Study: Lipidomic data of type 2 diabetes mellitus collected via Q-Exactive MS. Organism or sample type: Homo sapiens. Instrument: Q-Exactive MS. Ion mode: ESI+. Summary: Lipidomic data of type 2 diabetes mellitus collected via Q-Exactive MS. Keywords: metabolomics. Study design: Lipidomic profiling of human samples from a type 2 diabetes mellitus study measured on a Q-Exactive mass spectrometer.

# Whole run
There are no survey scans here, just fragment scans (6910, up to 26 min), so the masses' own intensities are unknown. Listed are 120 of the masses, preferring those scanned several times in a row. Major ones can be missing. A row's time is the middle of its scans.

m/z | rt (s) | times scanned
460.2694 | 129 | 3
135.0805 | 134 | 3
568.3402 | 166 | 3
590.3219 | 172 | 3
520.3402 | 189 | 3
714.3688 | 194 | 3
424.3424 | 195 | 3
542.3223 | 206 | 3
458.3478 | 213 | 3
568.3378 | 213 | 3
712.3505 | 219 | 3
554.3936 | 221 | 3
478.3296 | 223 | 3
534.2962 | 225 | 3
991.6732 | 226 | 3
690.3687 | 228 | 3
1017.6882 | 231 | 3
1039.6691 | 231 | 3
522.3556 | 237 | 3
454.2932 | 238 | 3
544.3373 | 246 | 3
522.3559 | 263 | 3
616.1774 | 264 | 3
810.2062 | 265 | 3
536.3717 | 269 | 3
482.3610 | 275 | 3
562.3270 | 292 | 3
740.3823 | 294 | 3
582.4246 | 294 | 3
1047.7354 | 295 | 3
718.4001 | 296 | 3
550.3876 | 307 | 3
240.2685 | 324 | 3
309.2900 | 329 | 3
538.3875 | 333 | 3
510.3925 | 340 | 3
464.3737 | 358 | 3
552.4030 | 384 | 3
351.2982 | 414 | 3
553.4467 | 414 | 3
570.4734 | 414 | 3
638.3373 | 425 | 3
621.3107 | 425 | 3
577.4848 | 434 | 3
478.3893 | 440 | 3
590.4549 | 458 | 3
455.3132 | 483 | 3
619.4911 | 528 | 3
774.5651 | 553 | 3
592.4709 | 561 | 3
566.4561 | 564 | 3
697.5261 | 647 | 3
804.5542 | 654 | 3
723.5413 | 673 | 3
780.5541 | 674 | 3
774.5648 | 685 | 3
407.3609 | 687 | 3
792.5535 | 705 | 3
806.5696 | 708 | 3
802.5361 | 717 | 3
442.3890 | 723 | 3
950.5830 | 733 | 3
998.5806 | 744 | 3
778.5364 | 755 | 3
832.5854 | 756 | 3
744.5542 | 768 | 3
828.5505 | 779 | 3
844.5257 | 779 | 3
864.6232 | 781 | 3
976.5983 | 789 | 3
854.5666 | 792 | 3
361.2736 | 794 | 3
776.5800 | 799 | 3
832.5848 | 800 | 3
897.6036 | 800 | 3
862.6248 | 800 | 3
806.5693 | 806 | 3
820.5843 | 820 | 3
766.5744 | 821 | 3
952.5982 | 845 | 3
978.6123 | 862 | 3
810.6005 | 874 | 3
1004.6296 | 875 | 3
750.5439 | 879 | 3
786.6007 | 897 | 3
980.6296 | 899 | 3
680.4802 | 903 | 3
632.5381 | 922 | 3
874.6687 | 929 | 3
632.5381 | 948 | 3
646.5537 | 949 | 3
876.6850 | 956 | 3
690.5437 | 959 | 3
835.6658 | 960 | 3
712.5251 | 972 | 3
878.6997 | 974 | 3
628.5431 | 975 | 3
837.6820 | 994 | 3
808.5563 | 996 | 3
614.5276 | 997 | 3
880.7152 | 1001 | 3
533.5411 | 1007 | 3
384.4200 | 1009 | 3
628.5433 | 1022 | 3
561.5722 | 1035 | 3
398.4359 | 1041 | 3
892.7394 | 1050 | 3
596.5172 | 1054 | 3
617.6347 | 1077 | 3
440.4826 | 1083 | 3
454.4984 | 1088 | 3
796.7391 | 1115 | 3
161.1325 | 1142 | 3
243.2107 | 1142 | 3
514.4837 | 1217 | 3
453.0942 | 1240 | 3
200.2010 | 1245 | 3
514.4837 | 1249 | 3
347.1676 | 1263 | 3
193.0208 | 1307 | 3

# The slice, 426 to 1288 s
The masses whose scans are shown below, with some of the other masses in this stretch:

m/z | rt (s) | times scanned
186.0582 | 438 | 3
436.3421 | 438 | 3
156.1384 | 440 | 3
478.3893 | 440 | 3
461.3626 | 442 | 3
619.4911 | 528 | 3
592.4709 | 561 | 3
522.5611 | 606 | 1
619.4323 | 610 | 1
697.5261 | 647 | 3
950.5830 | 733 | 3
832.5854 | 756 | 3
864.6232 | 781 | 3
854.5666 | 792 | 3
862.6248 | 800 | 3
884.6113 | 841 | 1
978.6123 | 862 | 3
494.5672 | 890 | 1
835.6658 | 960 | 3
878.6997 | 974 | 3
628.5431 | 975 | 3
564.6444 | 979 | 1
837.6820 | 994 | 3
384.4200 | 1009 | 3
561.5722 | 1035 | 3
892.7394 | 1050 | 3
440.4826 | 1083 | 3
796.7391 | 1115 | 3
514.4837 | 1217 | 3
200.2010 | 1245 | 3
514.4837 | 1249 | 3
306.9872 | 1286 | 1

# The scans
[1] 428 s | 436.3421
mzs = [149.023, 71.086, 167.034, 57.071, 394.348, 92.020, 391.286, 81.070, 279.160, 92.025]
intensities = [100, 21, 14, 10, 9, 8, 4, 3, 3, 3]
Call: Ion C26H46NO4+, likely [M+NH4]+ of C26H42O4; structure open. Likely class: Benzene and substituted derivatives.
Chance of each structure for C26H42O4 [M+NH4]+:
Dinonyl phthalate, CCCCCCCCCOC(=O)c1ccccc1C(=O)OCCCCCCCCC 11%
Octyl decyl phthalate, CCCCCCCCCCOC(=O)c1ccccc1C(=O)OCCCCCCCC 5%
1-O-heptyl 2-O-undecyl benzene-1,2-dicarboxylate, CCCCCCCCCCCOC(=O)c1ccccc1C(=O)OCCCCCCC 4%
bis(2-ethylheptyl) benzene-1,2-dicarboxylate, CCCCCC(CC)COC(=O)c1ccccc1C(=O)OCC(CC)CCCCC 3%
not listed 77%
Annotated peaks:
167.034 = C8H7O4+
149.023 = C8H5O3+
71.086 = C5H11+
57.071 = C4H9+

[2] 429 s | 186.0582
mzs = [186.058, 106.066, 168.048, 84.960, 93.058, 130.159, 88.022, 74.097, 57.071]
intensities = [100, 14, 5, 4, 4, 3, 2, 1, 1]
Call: Best ion formula, uncertain: C8H12NO2S+.
Annotated peaks:
186.058 = C8H12NO2S+ (precursor)
168.048 = C8H10NOS+ (H2O lost)
106.066 = C7H8N+ (CH4O2S lost)
93.058 = C6H7N+•
88.022 = C3H6NS+ (C5H6O2 lost)
57.071 = C4H9+

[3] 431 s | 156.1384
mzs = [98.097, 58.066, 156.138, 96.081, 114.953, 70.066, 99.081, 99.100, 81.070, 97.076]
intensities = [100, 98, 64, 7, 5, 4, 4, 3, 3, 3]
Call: Tentatively Triacetonamine, CC1(C)CC(=O)CC(C)(C)N1 (C9H17NO, [M+H]+).
Chance of each structure for C9H17NO [M+H]+:
Triacetonamine, CC1(C)CC(=O)CC(C)(C)N1 66%
not listed 34%
Annotated peaks:
156.138 = C9H18NO+ (precursor)
98.097 = C6H12N+ (C3H6O lost)
96.081 = C6H10N+ (C3H8O lost)
70.066 = C4H8N+ (C5H10O lost)
58.066 = C3H8N+ (C6H10O lost)

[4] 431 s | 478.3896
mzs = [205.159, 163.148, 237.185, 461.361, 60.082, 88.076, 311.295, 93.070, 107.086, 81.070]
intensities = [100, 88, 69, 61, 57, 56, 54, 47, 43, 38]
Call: Best ion formula, uncertain: C29H52NO4+.
Annotated peaks:
311.295 = C20H39O2+
237.185 = C15H25O2+
205.159 = C14H21O+
163.148 = C12H19+
107.086 = C8H11+
93.070 = C7H9+
81.070 = C6H9+

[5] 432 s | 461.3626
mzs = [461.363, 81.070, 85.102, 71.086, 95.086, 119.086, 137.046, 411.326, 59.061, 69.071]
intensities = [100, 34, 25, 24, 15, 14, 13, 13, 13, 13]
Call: Best ion formula, uncertain: C29H49O4+.
Annotated peaks:
461.363 = C29H49O4+ (precursor)
119.086 = C9H11+
95.086 = C7H11+
85.102 = C6H13+
81.070 = C6H9+
71.086 = C5H11+
69.071 = C5H9+

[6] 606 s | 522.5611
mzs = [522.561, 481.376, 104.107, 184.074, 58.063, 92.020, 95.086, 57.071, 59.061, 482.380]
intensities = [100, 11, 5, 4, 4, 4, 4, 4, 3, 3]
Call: By mass alone: 104.107 C5H14NO+, 95.086 C7H11+, 57.071 C4H9+.

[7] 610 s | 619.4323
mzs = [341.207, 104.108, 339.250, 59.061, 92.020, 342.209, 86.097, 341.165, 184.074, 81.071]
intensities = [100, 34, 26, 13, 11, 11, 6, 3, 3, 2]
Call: By mass alone: 104.108 C5H14NO+, 86.097 C5H12N+.

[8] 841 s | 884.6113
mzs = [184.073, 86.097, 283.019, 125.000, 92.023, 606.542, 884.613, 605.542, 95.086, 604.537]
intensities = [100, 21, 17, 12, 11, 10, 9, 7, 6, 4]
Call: By mass alone: 95.086 C7H11+, 86.097 C5H12N+.

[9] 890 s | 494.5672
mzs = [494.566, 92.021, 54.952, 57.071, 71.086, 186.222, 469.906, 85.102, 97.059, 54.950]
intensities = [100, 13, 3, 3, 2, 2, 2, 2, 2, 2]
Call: By mass alone: 85.102 C6H13+, 71.086 C5H11+, 57.071 C4H9+.

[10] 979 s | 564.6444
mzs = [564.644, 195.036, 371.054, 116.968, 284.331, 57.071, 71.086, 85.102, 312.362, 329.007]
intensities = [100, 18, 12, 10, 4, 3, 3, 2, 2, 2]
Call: By mass alone: 85.102 C6H13+, 71.086 C5H11+.

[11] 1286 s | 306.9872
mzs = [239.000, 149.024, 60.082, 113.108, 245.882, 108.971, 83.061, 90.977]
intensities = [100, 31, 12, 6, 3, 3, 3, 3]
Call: By mass alone: 60.082 C3H10N+.

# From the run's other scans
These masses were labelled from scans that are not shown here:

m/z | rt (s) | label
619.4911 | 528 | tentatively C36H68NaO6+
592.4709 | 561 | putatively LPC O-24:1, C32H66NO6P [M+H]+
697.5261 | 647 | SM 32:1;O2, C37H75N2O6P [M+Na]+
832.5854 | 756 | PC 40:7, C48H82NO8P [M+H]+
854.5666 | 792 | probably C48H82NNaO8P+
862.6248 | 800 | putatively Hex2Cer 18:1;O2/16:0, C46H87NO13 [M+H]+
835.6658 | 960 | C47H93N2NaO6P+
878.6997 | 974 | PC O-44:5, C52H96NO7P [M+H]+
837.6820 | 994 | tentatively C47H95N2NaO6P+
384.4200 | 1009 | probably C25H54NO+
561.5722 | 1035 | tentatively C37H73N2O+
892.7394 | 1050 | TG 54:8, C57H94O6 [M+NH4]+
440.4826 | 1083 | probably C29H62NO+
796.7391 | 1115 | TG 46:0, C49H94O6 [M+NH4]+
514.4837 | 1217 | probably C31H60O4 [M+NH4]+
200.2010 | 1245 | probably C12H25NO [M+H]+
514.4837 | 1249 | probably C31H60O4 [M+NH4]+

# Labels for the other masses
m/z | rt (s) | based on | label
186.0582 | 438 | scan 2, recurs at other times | tentatively C8H12NO2S+ (perhaps background, or a peak's tail)
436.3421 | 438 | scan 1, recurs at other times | probably C26H42O4 [M+NH4]+ (perhaps background, or a peak's tail)
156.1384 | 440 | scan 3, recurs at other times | tentatively Triacetonamine, C9H17NO [M+H]+, usually a lab contaminant (perhaps background, or a peak's tail)
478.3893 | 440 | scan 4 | tentatively C29H52NO4+
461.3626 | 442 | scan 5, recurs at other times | tentatively C29H49O4+ (perhaps background, or a peak's tail)
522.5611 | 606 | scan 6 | unknown
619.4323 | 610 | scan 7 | unknown
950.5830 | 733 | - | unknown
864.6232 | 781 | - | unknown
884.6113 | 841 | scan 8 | unknown
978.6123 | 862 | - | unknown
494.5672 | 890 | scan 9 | unknown
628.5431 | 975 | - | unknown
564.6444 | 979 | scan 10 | unknown
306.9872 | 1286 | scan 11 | unknown